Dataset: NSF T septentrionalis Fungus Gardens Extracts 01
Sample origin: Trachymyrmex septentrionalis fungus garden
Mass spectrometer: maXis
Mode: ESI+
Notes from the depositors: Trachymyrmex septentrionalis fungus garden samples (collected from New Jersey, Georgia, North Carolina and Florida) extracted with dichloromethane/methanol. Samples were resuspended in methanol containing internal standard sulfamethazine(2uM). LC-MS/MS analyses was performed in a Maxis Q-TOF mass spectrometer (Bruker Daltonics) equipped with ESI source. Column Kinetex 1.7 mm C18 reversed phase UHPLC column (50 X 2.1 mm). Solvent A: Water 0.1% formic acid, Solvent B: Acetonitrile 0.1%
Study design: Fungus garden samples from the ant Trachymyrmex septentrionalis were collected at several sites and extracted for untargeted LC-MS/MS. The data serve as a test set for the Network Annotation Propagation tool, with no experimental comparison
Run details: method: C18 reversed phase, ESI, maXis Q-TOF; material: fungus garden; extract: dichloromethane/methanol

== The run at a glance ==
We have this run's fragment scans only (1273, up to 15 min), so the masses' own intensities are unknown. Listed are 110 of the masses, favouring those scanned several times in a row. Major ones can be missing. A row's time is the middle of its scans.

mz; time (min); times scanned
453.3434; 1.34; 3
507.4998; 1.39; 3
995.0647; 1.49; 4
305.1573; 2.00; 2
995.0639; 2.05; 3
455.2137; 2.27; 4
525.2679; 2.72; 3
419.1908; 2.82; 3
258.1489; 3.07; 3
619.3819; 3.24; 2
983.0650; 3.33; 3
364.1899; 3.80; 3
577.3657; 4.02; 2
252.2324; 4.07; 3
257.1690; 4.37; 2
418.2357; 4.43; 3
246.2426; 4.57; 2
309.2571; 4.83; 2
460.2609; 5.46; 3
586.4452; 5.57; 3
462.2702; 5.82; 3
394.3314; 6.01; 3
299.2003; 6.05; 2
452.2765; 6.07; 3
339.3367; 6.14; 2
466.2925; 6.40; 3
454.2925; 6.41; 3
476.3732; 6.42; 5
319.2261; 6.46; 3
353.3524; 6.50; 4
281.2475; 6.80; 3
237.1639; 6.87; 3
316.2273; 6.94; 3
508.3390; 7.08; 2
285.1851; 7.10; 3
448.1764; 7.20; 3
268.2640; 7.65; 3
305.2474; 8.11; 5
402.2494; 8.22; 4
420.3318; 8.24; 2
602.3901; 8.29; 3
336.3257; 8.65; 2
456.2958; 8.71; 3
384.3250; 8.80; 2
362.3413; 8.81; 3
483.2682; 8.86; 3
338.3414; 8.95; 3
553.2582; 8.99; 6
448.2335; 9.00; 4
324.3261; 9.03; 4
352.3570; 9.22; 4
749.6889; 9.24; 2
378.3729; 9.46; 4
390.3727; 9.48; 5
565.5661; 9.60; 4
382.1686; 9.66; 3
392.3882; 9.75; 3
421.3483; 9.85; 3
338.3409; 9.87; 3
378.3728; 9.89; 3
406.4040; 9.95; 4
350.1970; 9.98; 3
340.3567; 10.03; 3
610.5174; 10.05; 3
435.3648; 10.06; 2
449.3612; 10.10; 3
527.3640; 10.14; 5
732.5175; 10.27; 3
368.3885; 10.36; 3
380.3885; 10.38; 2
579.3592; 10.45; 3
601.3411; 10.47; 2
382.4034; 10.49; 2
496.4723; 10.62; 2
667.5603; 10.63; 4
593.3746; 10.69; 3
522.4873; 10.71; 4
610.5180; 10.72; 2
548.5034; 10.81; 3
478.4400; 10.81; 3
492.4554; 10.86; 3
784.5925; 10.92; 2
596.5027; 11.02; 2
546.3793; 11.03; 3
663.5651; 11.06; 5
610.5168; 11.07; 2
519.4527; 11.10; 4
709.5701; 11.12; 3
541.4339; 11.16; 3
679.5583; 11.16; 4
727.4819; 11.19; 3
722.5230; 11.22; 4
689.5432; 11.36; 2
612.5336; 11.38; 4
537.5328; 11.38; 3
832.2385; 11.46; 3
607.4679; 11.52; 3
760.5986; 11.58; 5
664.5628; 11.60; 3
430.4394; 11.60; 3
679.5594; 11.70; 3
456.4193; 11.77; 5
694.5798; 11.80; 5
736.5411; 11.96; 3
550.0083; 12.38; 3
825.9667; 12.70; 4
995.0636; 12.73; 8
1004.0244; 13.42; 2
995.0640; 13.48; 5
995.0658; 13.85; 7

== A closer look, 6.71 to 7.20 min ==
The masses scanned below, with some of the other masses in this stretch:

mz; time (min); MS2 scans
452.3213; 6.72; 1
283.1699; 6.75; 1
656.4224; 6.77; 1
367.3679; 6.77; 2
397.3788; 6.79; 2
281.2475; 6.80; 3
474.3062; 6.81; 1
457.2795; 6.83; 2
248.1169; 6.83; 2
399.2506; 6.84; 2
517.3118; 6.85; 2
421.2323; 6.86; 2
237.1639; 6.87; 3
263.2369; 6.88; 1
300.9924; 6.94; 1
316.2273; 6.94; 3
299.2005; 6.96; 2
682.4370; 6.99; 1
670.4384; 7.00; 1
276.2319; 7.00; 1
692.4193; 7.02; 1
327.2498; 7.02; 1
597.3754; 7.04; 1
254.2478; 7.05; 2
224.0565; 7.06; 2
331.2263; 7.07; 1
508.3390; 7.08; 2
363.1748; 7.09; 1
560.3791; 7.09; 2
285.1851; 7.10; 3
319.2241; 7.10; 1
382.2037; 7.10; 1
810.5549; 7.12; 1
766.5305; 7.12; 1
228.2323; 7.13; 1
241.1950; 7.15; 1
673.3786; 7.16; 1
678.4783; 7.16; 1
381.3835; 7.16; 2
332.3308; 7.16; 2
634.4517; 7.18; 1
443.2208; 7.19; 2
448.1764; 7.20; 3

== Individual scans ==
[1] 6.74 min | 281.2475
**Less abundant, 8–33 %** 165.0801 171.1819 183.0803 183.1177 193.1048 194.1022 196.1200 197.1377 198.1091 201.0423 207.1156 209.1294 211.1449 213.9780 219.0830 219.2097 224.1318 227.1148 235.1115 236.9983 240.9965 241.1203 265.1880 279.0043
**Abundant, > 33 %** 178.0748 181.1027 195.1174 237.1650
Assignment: Best ion formula, uncertain: C18H33O2+. Some main peaks are unassigned, so the spectrum may be mixed.

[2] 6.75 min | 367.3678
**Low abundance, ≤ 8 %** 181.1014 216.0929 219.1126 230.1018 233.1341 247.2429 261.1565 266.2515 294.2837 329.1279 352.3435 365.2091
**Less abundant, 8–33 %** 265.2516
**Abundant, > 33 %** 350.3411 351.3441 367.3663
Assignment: Best ion formula, uncertain: C23H47N2O+. A better scan would help confirm this.
Assigned peaks:
265.2516: C18H33O+
350.3411: C23H44NO+
367.3663: C23H47N2O+ precursor

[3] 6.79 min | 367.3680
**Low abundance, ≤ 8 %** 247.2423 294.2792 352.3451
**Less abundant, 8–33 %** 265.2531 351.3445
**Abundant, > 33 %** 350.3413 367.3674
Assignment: The ion is C23H47N2O+.
Assigned peaks:
265.2531: C18H33O+
294.2792: C19H36NO+
350.3413: C23H44NO+
367.3674: C23H47N2O+ precursor

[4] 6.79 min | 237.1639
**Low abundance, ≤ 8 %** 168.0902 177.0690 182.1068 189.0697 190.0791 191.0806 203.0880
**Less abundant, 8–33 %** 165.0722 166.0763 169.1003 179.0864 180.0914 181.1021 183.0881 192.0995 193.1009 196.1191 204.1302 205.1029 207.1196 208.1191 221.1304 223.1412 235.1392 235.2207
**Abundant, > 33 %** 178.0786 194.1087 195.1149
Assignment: Best ion formula, uncertain: C18H21+.

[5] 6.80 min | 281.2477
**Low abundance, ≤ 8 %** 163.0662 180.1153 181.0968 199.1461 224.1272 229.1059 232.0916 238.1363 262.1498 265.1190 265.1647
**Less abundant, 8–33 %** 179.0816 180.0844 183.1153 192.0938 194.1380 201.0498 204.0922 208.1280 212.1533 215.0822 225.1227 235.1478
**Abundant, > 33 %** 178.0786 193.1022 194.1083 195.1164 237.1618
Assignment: Best ion formula, uncertain: C18H33O2+. A better scan would help confirm this. Some main peaks are unassigned, so the spectrum may be mixed.

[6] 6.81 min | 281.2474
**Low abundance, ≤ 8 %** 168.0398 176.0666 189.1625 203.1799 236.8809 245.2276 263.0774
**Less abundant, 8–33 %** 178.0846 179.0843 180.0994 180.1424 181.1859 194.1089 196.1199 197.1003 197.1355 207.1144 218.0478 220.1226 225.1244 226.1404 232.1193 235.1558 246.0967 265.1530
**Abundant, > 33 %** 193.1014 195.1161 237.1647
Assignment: Best ion formula, uncertain: C18H33O2+. Some main peaks are unassigned, so the spectrum may be mixed.

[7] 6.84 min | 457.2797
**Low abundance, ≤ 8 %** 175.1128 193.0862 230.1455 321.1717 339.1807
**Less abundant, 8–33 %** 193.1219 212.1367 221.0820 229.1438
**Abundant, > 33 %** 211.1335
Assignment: The ion is C24H41O8+.
Assigned peaks:
193.0862: C11H13O3+
193.1219: C12H17O2+
211.1335: C12H19O3+
229.1438: C12H21O4+
339.1807: C18H27O6+

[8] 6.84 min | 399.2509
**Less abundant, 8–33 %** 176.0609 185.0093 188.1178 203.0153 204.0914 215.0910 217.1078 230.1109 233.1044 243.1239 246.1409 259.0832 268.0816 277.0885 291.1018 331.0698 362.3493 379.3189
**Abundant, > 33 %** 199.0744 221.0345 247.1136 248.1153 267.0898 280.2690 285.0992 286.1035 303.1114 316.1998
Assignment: Best ion formula, uncertain: C18H40O7P+. Some main peaks are unassigned, so the spectrum may be mixed.

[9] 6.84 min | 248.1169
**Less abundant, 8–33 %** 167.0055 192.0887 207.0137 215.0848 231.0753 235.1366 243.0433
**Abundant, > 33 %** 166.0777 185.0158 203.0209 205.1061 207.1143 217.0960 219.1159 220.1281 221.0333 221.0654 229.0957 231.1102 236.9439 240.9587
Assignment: Best ion formula, uncertain: C10H19ClN3O2+. A better scan would help confirm this. Some main peaks are unassigned, so the spectrum may be mixed.

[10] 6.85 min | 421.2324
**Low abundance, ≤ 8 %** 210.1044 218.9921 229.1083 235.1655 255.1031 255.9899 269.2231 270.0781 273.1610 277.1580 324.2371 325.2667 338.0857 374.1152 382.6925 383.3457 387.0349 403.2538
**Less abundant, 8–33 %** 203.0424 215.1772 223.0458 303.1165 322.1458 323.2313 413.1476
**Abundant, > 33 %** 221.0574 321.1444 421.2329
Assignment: [M+Na]+ of C18H39O7P; best candidate, uncertain: Tri(butoxyethyl)phosphate, CCCCOCCOP(=O)(OCCOCCCC)OCCOCCCC.
Candidates for C18H39O7P [M+Na]+, with the chance of each:
0.71 Tri(butoxyethyl)phosphate, CCCCOCCOP(=O)(OCCOCCCC)OCCOCCCC
0.29 something else
Assigned peaks:
321.1444: C12H27NaO6P+
421.2329: C18H39NaO7P+ precursor

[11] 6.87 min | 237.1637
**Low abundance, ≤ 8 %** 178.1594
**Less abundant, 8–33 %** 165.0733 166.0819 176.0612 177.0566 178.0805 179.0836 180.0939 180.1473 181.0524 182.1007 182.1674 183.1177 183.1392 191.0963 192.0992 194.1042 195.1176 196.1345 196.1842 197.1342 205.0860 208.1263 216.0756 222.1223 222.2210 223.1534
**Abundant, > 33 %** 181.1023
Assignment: Best ion formula, uncertain: C18H21+. A better scan would help confirm this. Some main peaks are unassigned, so the spectrum may be mixed.

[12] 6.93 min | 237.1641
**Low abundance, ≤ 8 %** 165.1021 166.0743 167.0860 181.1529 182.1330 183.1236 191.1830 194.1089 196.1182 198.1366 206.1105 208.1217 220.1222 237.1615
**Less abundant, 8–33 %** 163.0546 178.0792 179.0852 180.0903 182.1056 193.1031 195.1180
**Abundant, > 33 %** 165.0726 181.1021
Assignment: Best ion formula, uncertain: C18H21+. A better scan would help confirm this.

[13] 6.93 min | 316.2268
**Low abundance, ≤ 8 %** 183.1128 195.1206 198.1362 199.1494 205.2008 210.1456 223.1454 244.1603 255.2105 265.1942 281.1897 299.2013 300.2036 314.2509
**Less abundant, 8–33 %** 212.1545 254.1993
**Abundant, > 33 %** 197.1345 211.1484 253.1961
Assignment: The ion is C20H30NO2+. A better scan would help confirm this.

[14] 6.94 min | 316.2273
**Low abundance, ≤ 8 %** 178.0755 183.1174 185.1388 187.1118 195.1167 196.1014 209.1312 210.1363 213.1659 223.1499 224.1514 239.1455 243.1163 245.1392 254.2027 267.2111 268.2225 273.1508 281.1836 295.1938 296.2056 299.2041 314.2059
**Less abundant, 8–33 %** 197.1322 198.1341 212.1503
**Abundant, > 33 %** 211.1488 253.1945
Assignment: The ion is C20H30NO2+.
Assigned peaks:
197.1322: C15H17+
211.1488: C16H19+
253.1945: C19H25+

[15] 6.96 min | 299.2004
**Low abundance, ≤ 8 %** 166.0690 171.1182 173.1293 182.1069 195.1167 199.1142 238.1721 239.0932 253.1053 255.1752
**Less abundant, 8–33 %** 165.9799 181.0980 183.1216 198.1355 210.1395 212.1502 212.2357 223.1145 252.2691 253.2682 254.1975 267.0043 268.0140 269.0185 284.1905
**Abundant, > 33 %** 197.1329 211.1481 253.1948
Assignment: The ion is C20H27O2+. Likely class: Prenol lipids.
Candidates, with the chance of each:
0.13 CC(C)c1ccc2c(c1)C(O)CC1C(C)(C(=O)O)CCCC21C as [M+H-H2O]+
0.06 CC(C)c1ccc2c(c1)C=CC1C(C)(C(=O)O)CCCC21C as [M+H]+
0.81 something else
Assigned peaks:
195.1167: C15H15+
197.1329: C15H17+
210.1395: C16H18+•
211.1481: C16H19+
253.1948: C19H25+
255.1752: C18H23O+

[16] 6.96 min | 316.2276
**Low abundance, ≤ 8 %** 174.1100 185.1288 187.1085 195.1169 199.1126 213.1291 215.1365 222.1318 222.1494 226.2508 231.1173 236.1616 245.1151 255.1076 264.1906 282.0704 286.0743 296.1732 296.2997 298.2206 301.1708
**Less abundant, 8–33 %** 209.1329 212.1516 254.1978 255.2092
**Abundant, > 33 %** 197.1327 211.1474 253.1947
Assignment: The ion is C20H30NO2+.
Assigned peaks:
197.1327: C15H17+
211.1474: C16H19+
222.1494: C13H20NO2+
253.1947: C19H25+
255.2092: C19H27+

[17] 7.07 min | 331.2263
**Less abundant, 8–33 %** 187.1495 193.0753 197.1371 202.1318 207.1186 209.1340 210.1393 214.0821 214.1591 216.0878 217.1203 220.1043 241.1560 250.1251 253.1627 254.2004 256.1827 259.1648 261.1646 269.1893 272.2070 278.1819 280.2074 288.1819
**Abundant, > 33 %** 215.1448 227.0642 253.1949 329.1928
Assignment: Best ion formula, uncertain: C21H31O3+. Some main peaks are unassigned, so the spectrum may be mixed.

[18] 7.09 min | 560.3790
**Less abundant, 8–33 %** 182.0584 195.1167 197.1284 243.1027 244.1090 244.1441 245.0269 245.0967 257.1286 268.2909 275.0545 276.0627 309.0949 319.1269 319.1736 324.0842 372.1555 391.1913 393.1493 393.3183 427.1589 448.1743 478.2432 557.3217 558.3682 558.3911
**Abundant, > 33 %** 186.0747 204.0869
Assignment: Best ion formula, uncertain: C29H54NO9+.

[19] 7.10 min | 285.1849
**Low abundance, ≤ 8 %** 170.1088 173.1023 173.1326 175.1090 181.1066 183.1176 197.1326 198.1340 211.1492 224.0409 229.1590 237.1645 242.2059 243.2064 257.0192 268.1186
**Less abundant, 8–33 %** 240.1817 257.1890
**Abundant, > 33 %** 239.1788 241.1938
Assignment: The ion is C19H25O2+.
Assigned peaks:
183.1176: C14H15+
197.1326: C15H17+
229.1590: C16H21O+
239.1788: C18H23+
241.1938: C18H25+
257.1890: C18H25O+

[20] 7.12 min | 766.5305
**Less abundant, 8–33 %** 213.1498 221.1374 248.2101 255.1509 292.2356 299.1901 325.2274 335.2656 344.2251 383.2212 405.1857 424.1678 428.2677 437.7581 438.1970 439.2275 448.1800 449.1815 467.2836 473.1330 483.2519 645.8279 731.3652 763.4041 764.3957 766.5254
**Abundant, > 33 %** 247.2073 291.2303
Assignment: Best ion formula, uncertain: C39H76NO13+.

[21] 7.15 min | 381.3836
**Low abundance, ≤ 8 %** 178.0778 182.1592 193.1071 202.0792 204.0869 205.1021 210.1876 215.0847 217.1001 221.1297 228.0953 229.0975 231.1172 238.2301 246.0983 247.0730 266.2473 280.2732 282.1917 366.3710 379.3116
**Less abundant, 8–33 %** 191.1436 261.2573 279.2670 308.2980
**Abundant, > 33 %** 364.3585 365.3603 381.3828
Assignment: C24H49N2O+; most likely C24H48N2O as [M+H]+. No structure assigned.
Assigned peaks:
191.1436: C13H19O+
266.2473: C17H32NO+
279.2670: C19H35O+
364.3585: C24H46NO+
381.3828: C24H49N2O+ precursor

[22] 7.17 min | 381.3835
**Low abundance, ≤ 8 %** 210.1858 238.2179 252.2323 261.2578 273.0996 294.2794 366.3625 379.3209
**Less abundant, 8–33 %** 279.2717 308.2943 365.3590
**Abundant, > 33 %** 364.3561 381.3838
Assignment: C24H49N2O+; most likely C24H48N2O as [M+H]+. No structure assigned.
Assigned peaks:
308.2943: C20H38NO+
364.3561: C24H46NO+
381.3838: C24H49N2O+ precursor

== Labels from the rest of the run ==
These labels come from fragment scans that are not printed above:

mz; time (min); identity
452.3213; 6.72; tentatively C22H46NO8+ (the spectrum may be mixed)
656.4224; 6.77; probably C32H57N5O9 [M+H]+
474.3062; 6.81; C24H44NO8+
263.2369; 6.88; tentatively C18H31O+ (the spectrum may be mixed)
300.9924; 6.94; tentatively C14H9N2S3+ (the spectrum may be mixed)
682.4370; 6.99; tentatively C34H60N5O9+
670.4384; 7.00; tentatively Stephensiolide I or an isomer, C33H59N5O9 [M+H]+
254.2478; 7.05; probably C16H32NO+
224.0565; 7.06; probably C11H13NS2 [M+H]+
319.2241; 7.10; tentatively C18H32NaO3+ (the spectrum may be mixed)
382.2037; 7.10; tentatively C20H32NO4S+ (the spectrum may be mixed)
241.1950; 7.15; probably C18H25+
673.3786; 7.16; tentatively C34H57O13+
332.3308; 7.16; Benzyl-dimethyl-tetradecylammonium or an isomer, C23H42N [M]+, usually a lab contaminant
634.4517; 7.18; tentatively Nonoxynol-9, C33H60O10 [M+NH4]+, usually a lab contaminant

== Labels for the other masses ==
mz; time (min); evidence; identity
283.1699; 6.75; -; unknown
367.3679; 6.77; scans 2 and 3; tentatively C23H47N2O+
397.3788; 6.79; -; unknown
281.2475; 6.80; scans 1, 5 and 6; tentatively C18H33O2+ (the spectrum may be mixed)
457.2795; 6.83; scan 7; C24H41O8+
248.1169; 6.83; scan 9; tentatively C10H19ClN3O2+ (the spectrum may be mixed)
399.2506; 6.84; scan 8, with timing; probably [M+H]+ of the molecule that gives 421.2323 (tentatively Tri(butoxyethyl)phosphate), usually a lab contaminant
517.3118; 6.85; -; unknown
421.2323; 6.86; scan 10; tentatively Tri(butoxyethyl)phosphate, C18H39O7P [M+Na]+, usually a lab contaminant
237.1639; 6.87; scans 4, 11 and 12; tentatively C18H21+
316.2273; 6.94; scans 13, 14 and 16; probably C20H30NO2+
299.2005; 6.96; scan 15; C20H27O2+
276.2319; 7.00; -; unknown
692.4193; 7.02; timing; probably [M+Na]+ of the molecule that gives 670.4384 (tentatively Stephensiolide I or an isomer)
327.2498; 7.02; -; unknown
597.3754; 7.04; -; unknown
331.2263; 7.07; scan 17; tentatively C21H31O3+ (the spectrum may be mixed)
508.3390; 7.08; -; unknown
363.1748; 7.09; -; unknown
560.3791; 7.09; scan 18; tentatively C29H54NO9+
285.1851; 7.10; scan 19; C19H25O2+
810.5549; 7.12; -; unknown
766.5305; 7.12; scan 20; tentatively C39H76NO13+
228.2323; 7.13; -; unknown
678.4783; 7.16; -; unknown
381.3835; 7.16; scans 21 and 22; probably C24H48N2O [M+H]+
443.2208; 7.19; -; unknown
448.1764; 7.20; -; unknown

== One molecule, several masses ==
- At 6.86 min, 2 masses probably come from one molecule, tentatively Tri(butoxyethyl)phosphate (C18H39O7P), usually a lab contaminant: 421.2323 [M+Na]+ and 399.2506 [M+H]+.
- At 7.00 min, 2 masses probably come from one molecule, tentatively Stephensiolide I or an isomer (C33H59N5O9): 670.4384 [M+H]+ and 692.4193 [M+Na]+.